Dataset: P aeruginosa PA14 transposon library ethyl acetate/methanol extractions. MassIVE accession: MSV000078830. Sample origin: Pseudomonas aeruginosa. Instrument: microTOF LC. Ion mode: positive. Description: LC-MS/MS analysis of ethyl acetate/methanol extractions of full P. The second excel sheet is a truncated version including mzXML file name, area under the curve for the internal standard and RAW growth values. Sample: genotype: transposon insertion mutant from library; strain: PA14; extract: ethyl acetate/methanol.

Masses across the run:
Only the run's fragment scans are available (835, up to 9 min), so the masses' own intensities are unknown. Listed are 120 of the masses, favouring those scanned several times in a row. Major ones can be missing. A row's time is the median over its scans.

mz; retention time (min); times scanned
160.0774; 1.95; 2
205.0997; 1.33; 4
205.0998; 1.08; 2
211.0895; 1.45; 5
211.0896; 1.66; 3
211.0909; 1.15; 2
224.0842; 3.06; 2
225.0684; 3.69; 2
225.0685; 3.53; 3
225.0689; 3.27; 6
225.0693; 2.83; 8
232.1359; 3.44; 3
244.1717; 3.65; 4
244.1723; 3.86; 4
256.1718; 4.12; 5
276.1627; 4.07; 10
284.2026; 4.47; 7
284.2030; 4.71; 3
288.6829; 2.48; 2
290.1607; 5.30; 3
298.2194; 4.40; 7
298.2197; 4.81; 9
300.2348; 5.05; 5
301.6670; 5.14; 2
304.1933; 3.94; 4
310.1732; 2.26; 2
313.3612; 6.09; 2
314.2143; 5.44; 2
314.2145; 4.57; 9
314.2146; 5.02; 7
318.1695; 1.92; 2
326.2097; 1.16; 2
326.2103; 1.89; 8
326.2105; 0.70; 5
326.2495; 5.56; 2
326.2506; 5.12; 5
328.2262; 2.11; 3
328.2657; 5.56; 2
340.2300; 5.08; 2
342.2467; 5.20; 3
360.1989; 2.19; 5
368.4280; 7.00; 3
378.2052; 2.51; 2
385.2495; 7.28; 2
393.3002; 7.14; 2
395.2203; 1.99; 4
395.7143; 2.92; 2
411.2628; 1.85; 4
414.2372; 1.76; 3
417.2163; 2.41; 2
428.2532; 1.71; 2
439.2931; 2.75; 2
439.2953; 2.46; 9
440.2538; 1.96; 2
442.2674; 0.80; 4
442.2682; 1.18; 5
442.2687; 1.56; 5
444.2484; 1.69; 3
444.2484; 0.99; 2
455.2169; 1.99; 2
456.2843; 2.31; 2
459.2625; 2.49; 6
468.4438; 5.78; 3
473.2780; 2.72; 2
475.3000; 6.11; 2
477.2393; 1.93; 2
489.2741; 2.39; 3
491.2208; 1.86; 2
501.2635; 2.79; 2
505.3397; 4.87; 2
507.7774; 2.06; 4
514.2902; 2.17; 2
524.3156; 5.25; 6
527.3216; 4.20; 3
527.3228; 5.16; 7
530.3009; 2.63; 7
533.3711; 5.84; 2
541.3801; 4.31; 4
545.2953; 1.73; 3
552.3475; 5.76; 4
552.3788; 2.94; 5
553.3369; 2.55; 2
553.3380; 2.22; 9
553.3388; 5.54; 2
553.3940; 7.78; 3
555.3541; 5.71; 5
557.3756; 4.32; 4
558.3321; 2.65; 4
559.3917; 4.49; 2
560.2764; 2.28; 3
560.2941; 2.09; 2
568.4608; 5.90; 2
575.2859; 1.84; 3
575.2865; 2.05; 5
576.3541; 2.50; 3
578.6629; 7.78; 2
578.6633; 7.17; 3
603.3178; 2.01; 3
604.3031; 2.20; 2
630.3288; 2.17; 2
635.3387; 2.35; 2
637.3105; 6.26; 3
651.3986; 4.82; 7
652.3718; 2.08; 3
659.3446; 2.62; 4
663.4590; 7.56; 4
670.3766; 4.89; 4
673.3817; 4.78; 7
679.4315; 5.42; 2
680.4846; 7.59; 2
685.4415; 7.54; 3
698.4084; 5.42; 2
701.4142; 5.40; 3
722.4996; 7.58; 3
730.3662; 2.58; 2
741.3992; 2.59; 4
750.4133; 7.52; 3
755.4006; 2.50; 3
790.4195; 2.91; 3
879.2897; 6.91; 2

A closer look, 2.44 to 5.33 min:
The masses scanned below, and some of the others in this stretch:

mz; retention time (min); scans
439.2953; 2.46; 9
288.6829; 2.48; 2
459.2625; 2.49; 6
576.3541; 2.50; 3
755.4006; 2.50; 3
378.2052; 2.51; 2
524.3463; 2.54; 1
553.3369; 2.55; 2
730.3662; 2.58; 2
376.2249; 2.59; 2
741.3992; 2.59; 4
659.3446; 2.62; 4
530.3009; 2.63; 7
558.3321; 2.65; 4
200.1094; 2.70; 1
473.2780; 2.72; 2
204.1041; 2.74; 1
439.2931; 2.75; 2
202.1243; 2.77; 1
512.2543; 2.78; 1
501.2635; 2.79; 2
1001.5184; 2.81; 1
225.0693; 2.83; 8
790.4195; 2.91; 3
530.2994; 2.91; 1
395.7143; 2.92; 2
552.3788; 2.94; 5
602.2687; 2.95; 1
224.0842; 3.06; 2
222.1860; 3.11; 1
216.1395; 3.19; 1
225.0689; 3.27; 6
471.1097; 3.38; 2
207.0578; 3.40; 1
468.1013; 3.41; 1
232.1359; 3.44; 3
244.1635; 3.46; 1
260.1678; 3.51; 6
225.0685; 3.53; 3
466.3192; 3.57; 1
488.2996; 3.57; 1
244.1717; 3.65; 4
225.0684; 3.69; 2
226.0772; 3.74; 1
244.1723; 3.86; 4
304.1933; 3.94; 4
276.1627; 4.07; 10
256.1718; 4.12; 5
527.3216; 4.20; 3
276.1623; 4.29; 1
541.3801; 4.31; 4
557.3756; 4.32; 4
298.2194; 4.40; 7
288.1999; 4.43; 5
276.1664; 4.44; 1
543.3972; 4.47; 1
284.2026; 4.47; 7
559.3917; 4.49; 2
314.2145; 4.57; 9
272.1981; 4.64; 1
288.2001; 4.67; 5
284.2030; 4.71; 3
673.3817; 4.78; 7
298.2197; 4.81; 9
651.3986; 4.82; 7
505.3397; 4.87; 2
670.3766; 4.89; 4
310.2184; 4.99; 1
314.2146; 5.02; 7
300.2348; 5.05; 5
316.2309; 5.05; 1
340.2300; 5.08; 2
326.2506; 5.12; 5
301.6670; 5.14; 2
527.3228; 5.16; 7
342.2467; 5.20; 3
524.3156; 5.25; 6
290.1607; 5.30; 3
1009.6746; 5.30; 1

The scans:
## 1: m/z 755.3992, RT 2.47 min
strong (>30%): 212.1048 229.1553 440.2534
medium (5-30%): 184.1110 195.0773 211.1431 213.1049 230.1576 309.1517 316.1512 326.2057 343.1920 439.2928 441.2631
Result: C33H55N8O12+; most likely C33H54N8O12 as [M+H]+. No structure assigned.
Annotated peaks: 184.1110 C13H14N+; 195.0773 C9H11N2O3+; 229.1553 C11H21N2O3+

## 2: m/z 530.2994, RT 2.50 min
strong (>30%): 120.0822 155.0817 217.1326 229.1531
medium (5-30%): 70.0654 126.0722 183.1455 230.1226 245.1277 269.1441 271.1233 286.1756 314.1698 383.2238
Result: Tentatively CCC(C)C(NC(=O)C1CCCN1C(=O)CNC(=O)C1CCCN1C(=O)C(N)Cc1ccccc1)C(=O)O or a related isomer (C27H39N5O6, [M+H]+). This scan alone may not settle the call.
Annotated peaks: 70.0654 C4H8N+; 120.0822 C8H10N+; 155.0817 C7H11N2O2+; 217.1326 C13H17N2O+; 229.1531 C11H21N2O3+; 230.1226 C8H16N5O3+; 245.1277 C14H17N2O2+; 269.1441 C8H21N4O6+; 271.1233 C19H15N2+; 286.1756 C13H24N3O4+; 314.1698 C14H24N3O5+
Candidates for C27H39N5O6 [M+H]+, with the chance of each: 0.29 CCC(C)C(NC(=O)C1CCCN1C(=O)CNC(=O)C1CCCN1C(=O)C(N)Cc1ccccc1)C(=O)O; 0.07 CC(C)CC(NC(=O)C1CCCN1C(=O)CNC(=O)C1CCCN1C(=O)C(N)Cc1ccccc1)C(=O)O (in silico); 0.03 CCC(C)C(NC(=O)C1CCCN1C(=O)C(Cc1ccccc1)NC(=O)C1CCCN1C(=O)CN)C(=O)O; 0.61 not listed

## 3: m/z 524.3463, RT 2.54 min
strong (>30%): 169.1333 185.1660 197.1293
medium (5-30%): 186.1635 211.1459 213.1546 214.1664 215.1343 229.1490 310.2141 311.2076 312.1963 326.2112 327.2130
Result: Tentatively CC(C)CC(NC(=O)C(N)C(C)C)C(=O)N1CCCC1C(=O)NC(C(=O)N1CCCC1C(=O)O)C(C)C or a related isomer (C26H45N5O6, [M+H]+). Likely class: Polypeptides. This scan alone may not settle the call.
Annotated peaks: 169.1333 C9H17N2O+; 185.1660 C10H21N2O+; 197.1293 C10H17N2O2+; 214.1664 C9H20N5O+; 310.2141 C16H28N3O3+; 311.2076 C15H27N4O3+; 326.2112 C16H28N3O4+; 327.2130 C18H31O5+

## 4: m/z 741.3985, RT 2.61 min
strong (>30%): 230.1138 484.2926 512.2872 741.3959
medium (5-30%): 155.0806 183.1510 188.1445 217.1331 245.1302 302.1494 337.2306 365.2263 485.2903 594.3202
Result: Tentatively CCC(C)C(NC(=O)C1CCCN1C(=O)CNC(=O)C1CCCN1C(=O)C(N)Cc1ccccc1)C(=O)N1CCCC1C(=O)NC(CC(N)=O)C(=O)O or a related isomer (C36H52N8O9, [M+H]+). This scan alone may not settle the call.
Annotated peaks: 183.1510 C10H19N2O+; 188.1445 C13H18N+; 217.1331 C13H17N2O+; 741.3959 C36H53N8O9+ (precursor)

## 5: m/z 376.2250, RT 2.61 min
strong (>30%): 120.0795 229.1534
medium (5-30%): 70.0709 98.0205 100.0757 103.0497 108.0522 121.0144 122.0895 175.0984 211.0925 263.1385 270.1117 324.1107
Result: Best ion formula, uncertain: C20H30N3O4+. This scan alone may not settle the call.
Annotated peaks: 100.0757 C5H10NO+; 103.0497 C3H7N2O2+; 120.0795 C8H10N+; 229.1534 C11H21N2O3+; 263.1385 C14H19N2O3+
Candidates for C20H29N3O4 [M+H]+, with the chance of each: 0.24 Phe-Pro-Ile, CCC(C)C(NC(=O)C1CCCN1C(=O)C(N)Cc1ccccc1)C(=O)O; 0.03 CC(C)C(NC(=O)C1CCN(C(=O)C(N)Cc2ccccc2)CC1)C(=O)O; 0.73 not listed

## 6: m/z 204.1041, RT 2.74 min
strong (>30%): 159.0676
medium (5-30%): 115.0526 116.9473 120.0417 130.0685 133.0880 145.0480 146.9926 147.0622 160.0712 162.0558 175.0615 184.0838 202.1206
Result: Best ion formula, uncertain: C12H14NO2+.
Annotated peaks: 115.0526 C9H7+; 162.0558 C9H8NO2+
Candidates for C12H13NO2 [M+H]+, with the chance of each: 0.46 1-hydroxy-2-propylquinolin-4-one, CCCc1cc(=O)c2ccccc2n1O; 0.54 not listed

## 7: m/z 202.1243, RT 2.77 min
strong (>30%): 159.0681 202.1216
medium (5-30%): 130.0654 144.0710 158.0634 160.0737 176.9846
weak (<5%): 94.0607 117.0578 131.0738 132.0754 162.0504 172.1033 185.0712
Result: Tentatively 2-butyl-1H-quinolin-4-one, CCCCc1cc(=O)c2ccccc2[nH]1 (C13H15NO, [M+H]+). Likely class: Quinolines and derivatives.
Annotated peaks: 130.0654 C9H8N+; 202.1216 C13H16NO+ (precursor)
Candidates for C13H15NO [M+H]+, with the chance of each: 0.64 2-butyl-1H-quinolin-4-one, CCCCc1cc(=O)c2ccccc2[nH]1; 0.06 2-(2-methylpropyl)-1H-quinolin-4-one, CC(C)Cc1cc(=O)c2ccccc2[nH]1; 0.03 3-butyl-1H-quinolin-4-one, CCCCc1c[nH]c2ccccc2c1=O; 0.27 not listed

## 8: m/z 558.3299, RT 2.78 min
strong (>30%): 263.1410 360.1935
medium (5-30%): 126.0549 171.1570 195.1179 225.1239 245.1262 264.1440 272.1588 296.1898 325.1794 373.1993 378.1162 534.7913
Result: Likely CC(C)C(N)C(=O)NC(C(=O)N1CCCC1C(=O)N1CCCC1C(=O)NC(Cc1ccccc1)C(=O)O)C(C)C or a close isomer (C29H43N5O6, [M+H]+). Likely class: Polypeptides. This scan alone may not settle the call.
Annotated peaks: 126.0549 C6H8NO2+; 195.1179 C15H15+; 225.1239 C11H17N2O3+; 360.1935 C19H26N3O4+; 373.1993 C22H29O5+

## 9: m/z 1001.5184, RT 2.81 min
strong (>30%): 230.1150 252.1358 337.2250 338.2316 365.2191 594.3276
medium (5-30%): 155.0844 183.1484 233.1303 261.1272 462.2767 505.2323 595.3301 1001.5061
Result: Tentatively CCC(C)C(NC(=O)C1CCCN1C(=O)CNC(=O)C1CCCN1C(=O)C(Cc1ccccc1)NC(=O)C1CCCN1C(=O)C(N)Cc1ccc(O)cc1)C(=O)N1CCCC1C(=O)NC(CC(N)=O)C(=O)O or a related isomer (C50H68N10O12, [M+H]+).
Annotated peaks: 155.0844 C12H11+; 183.1484 C10H19N2O+; 1001.5061 C50H69N10O12+ (precursor)
Candidates for C50H68N10O12 [M+H]+, with the chance of each: 0.30 CCC(C)C(NC(=O)C1CCCN1C(=O)CNC(=O)C1CCCN1C(=O)C(Cc1ccccc1)NC(=O)C1CCCN1C(=O)C(N)Cc1ccc(O)cc1)C(=O)N1CCCC1C(=O)NC(CC(N)=O)C(=O)O; 0.70 not listed

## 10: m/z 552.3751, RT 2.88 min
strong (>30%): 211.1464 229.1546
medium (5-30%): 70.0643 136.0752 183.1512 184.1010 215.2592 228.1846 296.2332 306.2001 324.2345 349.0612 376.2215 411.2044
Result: Best ion formula, uncertain: C28H50N5O6+.
Annotated peaks: 70.0643 C4H8N+; 136.0752 C8H10NO+; 183.1512 C10H19N2O+; 229.1546 C11H21N2O3+; 296.2332 C16H30N3O2+; 306.2001 C13H28N3O5+; 324.2345 C15H34NO6+
Candidates for C28H49N5O6 [M+H]+, with the chance of each: 0.15 CCC(C)C(N)C(=O)N1CCCC1C(=O)NC(C(=O)N1CCCC1C(=O)NC(C(=O)O)C(C)CC)C(C)CC (in silico); 0.85 not listed

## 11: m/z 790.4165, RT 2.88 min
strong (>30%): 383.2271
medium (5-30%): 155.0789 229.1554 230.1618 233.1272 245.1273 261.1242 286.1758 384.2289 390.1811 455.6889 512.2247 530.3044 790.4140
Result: Tentatively CCC(C)C(NC(=O)C1CCCN1C(=O)CNC(=O)C1CCCN1C(=O)C(Cc1ccccc1)NC(=O)C1CCCN1C(=O)C(N)Cc1ccc(O)cc1)C(=O)O or a related isomer (C41H55N7O9, [M+H]+).
Annotated peaks: 229.1554 C11H21N2O3+; 230.1618 C9H20N5O2+; 233.1272 C13H17N2O2+; 245.1273 C14H17N2O2+; 261.1242 C14H17N2O3+; 790.4140 C41H56N7O9+ (precursor)

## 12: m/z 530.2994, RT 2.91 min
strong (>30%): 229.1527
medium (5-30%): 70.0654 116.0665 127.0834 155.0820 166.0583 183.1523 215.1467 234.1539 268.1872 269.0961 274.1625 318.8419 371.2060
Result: Tentatively CCC(C)C(NC(=O)C1CCCN1C(=O)CNC(=O)C1CCCN1C(=O)C(N)Cc1ccccc1)C(=O)O or a related isomer (C27H39N5O6, [M+H]+). Likely class: Polypeptides. This scan alone may not settle the call.
Annotated peaks: 70.0654 C4H8N+; 155.0820 C7H11N2O2+; 229.1527 C11H21N2O3+; 234.1539 C8H20N5O3+; 268.1872 C10H26N3O5+; 269.0961 C20H13O+; 274.1625 C13H24NO5+; 371.2060 C20H27N4O3+
Candidates for C27H39N5O6 [M+H]+, with the chance of each: 0.33 CCC(C)C(NC(=O)C1CCCN1C(=O)CNC(=O)C1CCCN1C(=O)C(N)Cc1ccccc1)C(=O)O; 0.07 CC(C)CC(NC(=O)C1CCCN1C(=O)CNC(=O)C1CCCN1C(=O)C(N)Cc1ccccc1)C(=O)O (in silico); 0.03 CCC(C)C(NC(=O)C1CCCN1C(=O)C(Cc1ccccc1)NC(=O)C1CCCN1C(=O)CN)C(=O)O; 0.57 not listed

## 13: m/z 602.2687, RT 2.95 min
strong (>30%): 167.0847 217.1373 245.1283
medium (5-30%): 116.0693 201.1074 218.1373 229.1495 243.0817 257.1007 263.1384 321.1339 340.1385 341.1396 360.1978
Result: C29H40N5O7S+; most likely C29H39N5O7S as [M+H]+. No structure assigned. This scan alone may not settle the call.
Annotated peaks: 201.1074 C9H17N2OS+; 217.1373 C10H21N2OS+; 218.1373 C10H20NO4+; 229.1495 C10H21N4S+; 245.1283 C14H17N2O2+; 263.1384 C14H19N2O3+
Candidates for C29H39N5O7S [M+H]+, with the chance of each: 0.18 CSCCC(NC(=O)C1CCC(=O)N1)C(=O)N1CCCC1C(=O)NC(Cc1ccccc1)C(=O)N1CCCC1C(=O)O (in silico); 0.82 not listed

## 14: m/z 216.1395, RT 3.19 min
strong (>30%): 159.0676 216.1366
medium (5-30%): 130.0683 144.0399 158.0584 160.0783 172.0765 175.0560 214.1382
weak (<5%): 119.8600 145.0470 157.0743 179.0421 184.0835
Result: C14H18NO+; most likely C14H17NO as [M+H]+. No structure assigned. This scan alone may not settle the call.
Annotated peaks: 158.0584 C10H8NO+; 172.0765 C11H10NO+; 216.1366 C14H18NO+ (precursor)

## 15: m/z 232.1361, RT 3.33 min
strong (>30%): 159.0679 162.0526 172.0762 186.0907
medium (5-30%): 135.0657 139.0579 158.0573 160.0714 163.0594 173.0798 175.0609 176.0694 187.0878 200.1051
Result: C14H18NO2+; most likely C14H17NO2 as [M+H]+. No structure assigned.
Annotated peaks: 172.0762 C11H10NO+; 176.0694 C10H10NO2+; 186.0907 C12H12NO+; 200.1051 C13H14NO+

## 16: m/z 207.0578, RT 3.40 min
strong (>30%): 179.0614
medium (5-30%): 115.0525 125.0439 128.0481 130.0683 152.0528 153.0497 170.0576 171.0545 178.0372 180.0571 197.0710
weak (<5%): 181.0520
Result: Best ion formula, uncertain: C13H7N2O+. This scan alone may not settle the call.
Annotated peaks: 179.0614 C12H7N2+

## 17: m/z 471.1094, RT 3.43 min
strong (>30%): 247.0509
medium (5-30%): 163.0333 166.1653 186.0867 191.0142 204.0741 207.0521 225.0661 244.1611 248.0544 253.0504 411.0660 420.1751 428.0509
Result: Best ion formula, uncertain: C26H16N4NaO4+. This scan alone may not settle the call.

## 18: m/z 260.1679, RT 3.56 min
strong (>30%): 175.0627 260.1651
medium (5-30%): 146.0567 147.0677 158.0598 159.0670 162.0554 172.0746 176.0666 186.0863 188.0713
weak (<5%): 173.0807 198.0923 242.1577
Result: Reads as calcium adduct ion (CaC15H26N+).

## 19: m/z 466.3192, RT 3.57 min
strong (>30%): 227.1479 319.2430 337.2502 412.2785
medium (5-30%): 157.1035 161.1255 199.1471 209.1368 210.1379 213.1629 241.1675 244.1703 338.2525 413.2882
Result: Tentatively glycocholic acid, CC(CCC(=O)NCC(=O)O)C1CCC2C3C(O)CC4CC(O)CCC4(C)C3CC(O)C12C (C26H43NO6, [M+H]+). Likely class: Steroids and steroid derivatives.
Annotated peaks: 199.1471 C15H19+; 209.1368 C9H21O5+; 213.1629 C16H21+; 244.1703 C16H22NO+; 319.2430 C24H31+; 337.2502 C24H33O+; 413.2882 C23H41O6+
Candidates for C26H43NO6 [M+H]+, with the chance of each: 0.53 glycocholic acid, CC(CCC(=O)NCC(=O)O)C1CCC2C3C(O)CC4CC(O)CCC4(C)C3CC(O)C12C; 0.06 CC(CCC(=O)NCC(=O)O)C1CCC2C3(O)CCC4CC(O)CCC4(C)C3CC(O)C12C; 0.41 not listed

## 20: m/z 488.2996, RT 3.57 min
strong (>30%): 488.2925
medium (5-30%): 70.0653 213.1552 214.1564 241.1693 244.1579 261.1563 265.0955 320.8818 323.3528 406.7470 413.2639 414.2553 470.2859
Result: Appears at about the same time as scan 19, and the two masses fit one molecule, C26H43NO6, as [M+H]+ there and [M+Na]+ here. The ion is then C26H43NNaO6+.
Annotated peaks: 70.0653 C4H8N+; 413.2639 C24H38NaO4+; 470.2859 C26H41NNaO5+; 488.2925 C26H43NNaO6+ (precursor)
Candidates for C26H43NO6 [M+Na]+, with the chance of each: 0.08 glycocholic acid, CC(CCC(=O)NCC(=O)O)C1CCC2C3C(O)CC4CC(O)CCC4(C)C3CC(O)C12C; 0.03 CC(CCC(=O)NCC(=O)O)C1CCC2C3CC(O)C4CC(O)CCC4(C)C3CC(O)C12C; 0.89 not listed

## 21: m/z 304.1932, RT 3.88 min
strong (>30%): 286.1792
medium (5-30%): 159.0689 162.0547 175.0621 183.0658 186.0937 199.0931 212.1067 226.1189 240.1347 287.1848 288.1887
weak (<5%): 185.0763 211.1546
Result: The ion is C18H26NO3+. This scan alone may not settle the call.
Annotated peaks: 162.0547 C9H8NO2+; 286.1792 C18H24NO2+

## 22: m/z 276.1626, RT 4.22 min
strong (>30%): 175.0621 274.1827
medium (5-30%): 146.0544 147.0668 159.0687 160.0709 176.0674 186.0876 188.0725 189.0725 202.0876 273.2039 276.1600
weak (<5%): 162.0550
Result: C16H22NO3+; most likely C16H21NO3 as [M+H]+. No structure assigned. Likely class: Quinolines and derivatives.
Annotated peaks: 162.0550 C9H8NO2+; 188.0725 C11H10NO2+; 202.0876 C12H12NO2+; 276.1600 C16H22NO3+ (precursor)
Candidates, with the chance of each: 0.14 2-heptyl-1,3-dihydroxyquinolin-4-one, CCCCCCCc1c(O)c(=O)c2ccccc2n1O as [M+H]+; 0.11 1-hydroxy-2-(7-hydroxyheptyl)quinolin-1-ium-4-ol, OCCCCCCCc1cc(O)c2ccccc2[n+]1O as [M+H]+; 0.11 3-hydroxy-2-(7-hydroxyheptyl)-1H-quinolin-4-one, OCCCCCCCc1nc2ccccc2c(O)c1O as [M+H]+ (in silico); 0.64 not listed

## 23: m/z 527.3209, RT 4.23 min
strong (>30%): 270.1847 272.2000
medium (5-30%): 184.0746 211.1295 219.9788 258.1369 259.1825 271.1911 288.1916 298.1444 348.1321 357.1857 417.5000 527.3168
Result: Tentatively Rha-C10-C10, CCCCCCCC(CC(=O)O)OC(=O)CC(CCCCCCC)OC1OC(C)C(O)C(O)C1O or a related isomer (C26H48O9, [M+Na]+). This scan alone may not settle the call.
Annotated peaks: 211.1295 C10H20NaO3+; 357.1857 C16H30NaO7+; 527.3168 C26H48NaO9+ (precursor)

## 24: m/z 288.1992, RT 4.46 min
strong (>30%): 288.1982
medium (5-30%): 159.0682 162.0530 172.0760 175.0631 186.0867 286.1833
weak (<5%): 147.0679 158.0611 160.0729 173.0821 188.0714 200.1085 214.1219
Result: The ion is C18H26NO2+. Likely class: Quinolines and derivatives. This scan alone may not settle the call.
Annotated peaks: 158.0611 C10H8NO+; 162.0530 C9H8NO2+; 172.0760 C11H10NO+; 188.0714 C11H10NO2+; 200.1085 C13H14NO+; 214.1219 C14H16NO+; 288.1982 C18H26NO2+ (precursor)

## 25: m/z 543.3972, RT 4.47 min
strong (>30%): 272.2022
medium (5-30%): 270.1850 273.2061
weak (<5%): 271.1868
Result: Best ion formula, uncertain: C36H51N2O2+.
Annotated peaks: 270.1850 C18H24NO+; 272.2022 C18H26NO+

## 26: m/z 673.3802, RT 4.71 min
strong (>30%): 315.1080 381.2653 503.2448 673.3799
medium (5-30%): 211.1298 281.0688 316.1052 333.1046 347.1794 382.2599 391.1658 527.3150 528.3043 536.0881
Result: Best ion formula, uncertain: C32H58NaO13+.
Annotated peaks: 211.1298 C10H20NaO3+; 281.0688 C13H13O7+; 333.1046 C10H21O12+; 527.3150 C26H48NaO9+; 673.3799 C32H58NaO13+ (precursor)
Candidates for C32H58O13 [M+Na]+, with the chance of each: 0.38 Rha-Rha-C10-C10, CCCCCCCC(CC(=O)O)OC(=O)CC(CCCCCCC)OC1OC(C)C(O)C(O)C1OC1OC(C)C(O)C(O)C1O; 0.07 CCCCCCCC(CC(=O)O)OC(=O)CC(CCCCCCC)OC1OC(C)C(O)C(OC2OC(C)C(O)C(O)C2O)C1O; 0.04 CCCCCC(C)C(CC(=O)O)OC(=O)CC(OC1OC(C)C(O)C(O)C1OC1OC(C)C(O)C(O)C1O)C(C)CCCCC; 0.51 not listed

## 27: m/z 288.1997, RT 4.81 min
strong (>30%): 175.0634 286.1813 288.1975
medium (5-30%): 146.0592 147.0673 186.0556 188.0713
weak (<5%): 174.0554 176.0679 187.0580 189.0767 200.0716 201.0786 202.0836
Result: Reads as calcium adduct ion (CaC17H30N+).

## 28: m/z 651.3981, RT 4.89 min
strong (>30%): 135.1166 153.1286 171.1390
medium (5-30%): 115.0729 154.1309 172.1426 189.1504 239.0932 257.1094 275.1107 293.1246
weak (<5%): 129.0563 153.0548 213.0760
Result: Tentatively Rha-Rha-C10-C10, CCCCCCCC(CC(=O)O)OC(=O)CC(CCCCCCC)OC1OC(C)C(O)C(O)C1OC1OC(C)C(O)C(O)C1O or a related isomer (C32H58O13, [M+H]+). Likely class: Fatty Acyls.
Annotated peaks: 129.0563 C6H9O3+; 135.1166 C10H15+; 153.0548 C8H9O3+; 153.1286 C10H17O+; 171.1390 C10H19O2+; 189.1504 C10H21O3+; 213.0760 C10H13O5+; 239.0932 C12H15O5+; 275.1107 C12H19O7+; 293.1246 C12H21O8+

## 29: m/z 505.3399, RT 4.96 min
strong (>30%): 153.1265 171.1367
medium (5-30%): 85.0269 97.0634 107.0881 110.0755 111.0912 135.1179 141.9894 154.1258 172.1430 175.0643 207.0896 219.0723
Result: Likely Rha-C10-C10, CCCCCCCC(CC(=O)O)OC(=O)CC(CCCCCCC)OC1OC(C)C(O)C(O)C1O or a close isomer (C26H48O9, [M+H]+). Likely class: Fatty Acyls.
Annotated peaks: 85.0269 C4H5O2+; 97.0634 C6H9O+; 135.1179 C10H15+; 153.1265 C10H17O+; 171.1367 C10H19O2+

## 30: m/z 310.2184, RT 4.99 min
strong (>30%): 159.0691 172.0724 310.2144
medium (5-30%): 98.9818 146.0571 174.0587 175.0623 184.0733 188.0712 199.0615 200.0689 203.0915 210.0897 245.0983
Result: Best ion formula, uncertain: C21H28NO+. This scan alone may not settle the call. Much of the strong signal is not assigned to this ion.

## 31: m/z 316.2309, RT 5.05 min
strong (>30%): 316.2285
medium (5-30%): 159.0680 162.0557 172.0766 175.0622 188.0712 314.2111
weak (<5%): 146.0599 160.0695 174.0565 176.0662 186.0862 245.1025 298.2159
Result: C20H30NO2+; most likely C20H29NO2 as [M+H]+. No structure assigned. Likely class: Quinolines and derivatives.
Annotated peaks: 146.0599 C9H8NO+; 162.0557 C9H8NO2+; 172.0766 C11H10NO+; 174.0565 C10H8NO2+; 188.0712 C11H10NO2+; 298.2159 C20H28NO+; 316.2285 C20H30NO2+ (precursor)
Candidates for C20H29NO2 [M+H]+, with the chance of each: 0.46 1-hydroxy-2-undecylquinolin-4-one, CCCCCCCCCCCc1cc(=O)c2ccccc2n1O; 0.06 3-hydroxy-2-undecyl-1H-quinolin-4-one, CCCCCCCCCCCc1[nH]c2ccccc2c(=O)c1O; 0.04 2-decyl-1-hydroxy-3-methylquinolin-4-one, CCCCCCCCCCc1c(C)c(=O)c2ccccc2n1O; 0.44 not listed

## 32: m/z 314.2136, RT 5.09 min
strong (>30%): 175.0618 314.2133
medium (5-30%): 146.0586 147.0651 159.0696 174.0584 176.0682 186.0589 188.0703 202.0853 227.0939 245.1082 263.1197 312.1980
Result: Best ion formula, uncertain: C20H28NO2+. This scan alone may not settle the call.

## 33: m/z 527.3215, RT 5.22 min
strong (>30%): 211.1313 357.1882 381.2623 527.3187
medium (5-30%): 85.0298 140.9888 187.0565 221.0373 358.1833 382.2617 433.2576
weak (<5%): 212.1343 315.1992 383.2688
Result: Tentatively Rha-C10-C10, CCCCCCCC(CC(=O)O)OC(=O)CC(CCCCCCC)OC1OC(C)C(O)C(O)C1O or a related isomer (C26H48O9, [M+Na]+).
Annotated peaks: 85.0298 C4H5O2+; 187.0565 C6H12NaO5+; 527.3187 C26H48NaO9+ (precursor)
Candidates for C26H48O9 [M+Na]+, with the chance of each: 0.47 Rha-C10-C10, CCCCCCCC(CC(=O)O)OC(=O)CC(CCCCCCC)OC1OC(C)C(O)C(O)C1O; 0.06 CC1OC(OCCCCCCCCCC(=O)OCCCCCCCCCC(=O)O)C(O)C(O)C1O; 0.06 CCCCCCCCC(OC(=O)CC(CCCCCCC)OC1OC(C)C(O)C(O)C1O)C(=O)O; 0.41 not listed

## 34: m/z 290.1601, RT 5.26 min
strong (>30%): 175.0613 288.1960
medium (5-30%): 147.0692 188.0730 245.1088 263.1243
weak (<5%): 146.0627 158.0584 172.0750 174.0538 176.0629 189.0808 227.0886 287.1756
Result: Best ion formula, uncertain: C14H20N5O2+. Much of the strong signal is not assigned to this ion.

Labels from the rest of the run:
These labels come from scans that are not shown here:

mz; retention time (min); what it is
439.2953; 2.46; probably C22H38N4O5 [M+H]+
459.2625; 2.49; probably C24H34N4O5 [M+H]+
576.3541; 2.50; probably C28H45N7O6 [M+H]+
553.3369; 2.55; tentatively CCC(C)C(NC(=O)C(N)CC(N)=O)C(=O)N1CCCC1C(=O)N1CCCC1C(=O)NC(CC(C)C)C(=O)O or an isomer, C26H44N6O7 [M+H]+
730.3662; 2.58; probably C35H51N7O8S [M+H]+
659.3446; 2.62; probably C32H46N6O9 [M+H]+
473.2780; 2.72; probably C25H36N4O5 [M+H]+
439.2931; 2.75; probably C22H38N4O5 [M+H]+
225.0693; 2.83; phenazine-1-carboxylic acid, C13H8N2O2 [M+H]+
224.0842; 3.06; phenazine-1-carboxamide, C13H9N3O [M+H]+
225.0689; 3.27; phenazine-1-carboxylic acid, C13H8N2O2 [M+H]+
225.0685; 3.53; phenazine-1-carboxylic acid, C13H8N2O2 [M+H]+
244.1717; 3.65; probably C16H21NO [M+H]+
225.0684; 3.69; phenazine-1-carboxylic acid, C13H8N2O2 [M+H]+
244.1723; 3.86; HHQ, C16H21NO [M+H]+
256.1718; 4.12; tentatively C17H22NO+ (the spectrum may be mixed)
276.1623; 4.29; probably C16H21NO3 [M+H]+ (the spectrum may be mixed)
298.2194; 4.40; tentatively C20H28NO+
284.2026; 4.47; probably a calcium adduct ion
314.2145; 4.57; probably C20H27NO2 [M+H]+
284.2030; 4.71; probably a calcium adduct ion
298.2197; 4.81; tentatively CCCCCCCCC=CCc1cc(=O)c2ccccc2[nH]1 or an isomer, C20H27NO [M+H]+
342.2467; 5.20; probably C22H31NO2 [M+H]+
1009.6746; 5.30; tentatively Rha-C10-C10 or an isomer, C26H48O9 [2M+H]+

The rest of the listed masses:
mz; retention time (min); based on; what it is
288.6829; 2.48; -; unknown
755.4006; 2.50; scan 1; probably C33H54N8O12 [M+H]+
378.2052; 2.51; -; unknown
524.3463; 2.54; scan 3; tentatively CC(C)CC(NC(=O)C(N)C(C)C)C(=O)N1CCCC1C(=O)NC(C(=O)N1CCCC1C(=O)O)C(C)C or an isomer, C26H45N5O6 [M+H]+
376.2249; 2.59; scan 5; tentatively C20H30N3O4+
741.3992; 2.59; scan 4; tentatively CCC(C)C(NC(=O)C1CCCN1C(=O)CNC(=O)C1CCCN1C(=O)C(N)Cc1ccccc1)C(=O)N1CCCC1C(=O)NC(CC(N)=O)C(=O)O or an isomer, C36H52N8O9 [M+H]+
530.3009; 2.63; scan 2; tentatively CCC(C)C(NC(=O)C1CCCN1C(=O)CNC(=O)C1CCCN1C(=O)C(N)Cc1ccccc1)C(=O)O or an isomer, C27H39N5O6 [M+H]+
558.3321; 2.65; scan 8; likely CC(C)C(N)C(=O)NC(C(=O)N1CCCC1C(=O)N1CCCC1C(=O)NC(Cc1ccccc1)C(=O)O)C(C)C or an isomer, C29H43N5O6 [M+H]+
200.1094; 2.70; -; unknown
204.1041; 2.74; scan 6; tentatively C12H14NO2+
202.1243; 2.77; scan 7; tentatively 2-butyl-1H-quinolin-4-one, C13H15NO [M+H]+
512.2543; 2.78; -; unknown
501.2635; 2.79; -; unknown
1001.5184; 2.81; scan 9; tentatively CCC(C)C(NC(=O)C1CCCN1C(=O)CNC(=O)C1CCCN1C(=O)C(Cc1ccccc1)NC(=O)C1CCCN1C(=O)C(N)Cc1ccc(O)cc1)C(=O)N1CCCC1C(=O)NC(CC(N)=O)C(=O)O or an isomer, C50H68N10O12 [M+H]+
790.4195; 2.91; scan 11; tentatively CCC(C)C(NC(=O)C1CCCN1C(=O)CNC(=O)C1CCCN1C(=O)C(Cc1ccccc1)NC(=O)C1CCCN1C(=O)C(N)Cc1ccc(O)cc1)C(=O)O or an isomer, C41H55N7O9 [M+H]+
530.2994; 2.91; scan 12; tentatively CCC(C)C(NC(=O)C1CCCN1C(=O)CNC(=O)C1CCCN1C(=O)C(N)Cc1ccccc1)C(=O)O or an isomer, C27H39N5O6 [M+H]+
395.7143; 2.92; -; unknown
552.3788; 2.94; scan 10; tentatively C28H50N5O6+
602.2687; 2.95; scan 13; probably C29H39N5O7S [M+H]+
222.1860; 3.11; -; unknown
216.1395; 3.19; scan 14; probably C14H17NO [M+H]+
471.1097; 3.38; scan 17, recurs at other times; tentatively C26H16N4NaO4+ (perhaps background, or a peak's tail)
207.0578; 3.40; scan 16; tentatively C13H7N2O+
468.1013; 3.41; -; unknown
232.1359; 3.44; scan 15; probably C14H17NO2 [M+H]+
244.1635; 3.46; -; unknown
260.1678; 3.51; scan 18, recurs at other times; probably a calcium adduct ion (perhaps background, or a peak's tail)
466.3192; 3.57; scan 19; tentatively glycocholic acid, C26H43NO6 [M+H]+
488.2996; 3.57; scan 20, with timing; probably [M+Na]+ of the molecule that gives 466.3192 (tentatively glycocholic acid)
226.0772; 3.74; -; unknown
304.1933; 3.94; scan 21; probably C18H26NO3+
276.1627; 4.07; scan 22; probably C16H21NO3 [M+H]+
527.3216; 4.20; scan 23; tentatively Rha-C10-C10 or an isomer, C26H48O9 [M+Na]+
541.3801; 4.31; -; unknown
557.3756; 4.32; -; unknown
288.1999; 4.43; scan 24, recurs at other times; probably C18H26NO2+ (perhaps background, or a peak's tail)
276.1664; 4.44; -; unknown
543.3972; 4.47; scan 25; tentatively C36H51N2O2+
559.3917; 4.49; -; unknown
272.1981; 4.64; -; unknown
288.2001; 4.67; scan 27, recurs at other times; probably a calcium adduct ion (perhaps background, or a peak's tail)
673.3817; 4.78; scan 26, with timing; probably [M+Na]+ of the molecule that gives 651.3986 (tentatively Rha-Rha-C10-C10 or an isomer)
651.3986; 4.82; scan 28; tentatively Rha-Rha-C10-C10 or an isomer, C32H58O13 [M+H]+
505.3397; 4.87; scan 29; likely Rha-C10-C10 or an isomer, C26H48O9 [M+H]+
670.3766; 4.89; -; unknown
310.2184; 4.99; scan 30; tentatively C21H28NO+ (the spectrum may be mixed)
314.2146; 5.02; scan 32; tentatively C20H28NO2+
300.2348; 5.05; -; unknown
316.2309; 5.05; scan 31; probably C20H29NO2 [M+H]+
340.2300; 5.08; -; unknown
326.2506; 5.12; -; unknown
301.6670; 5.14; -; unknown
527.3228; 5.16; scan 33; tentatively Rha-C10-C10 or an isomer, C26H48O9 [M+Na]+
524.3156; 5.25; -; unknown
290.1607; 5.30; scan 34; tentatively C14H20N5O2+ (the spectrum may be mixed)

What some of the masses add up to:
- At 3.57 min, 2 masses probably come from one molecule, tentatively glycocholic acid (C26H43NO6): 466.3192 [M+H]+ and 488.2996 [M+Na]+.
- At 4.82 min, 2 masses probably come from one molecule, tentatively Rha-Rha-C10-C10 or an isomer (C32H58O13): 651.3986 [M+H]+ and 673.3817 [M+Na]+.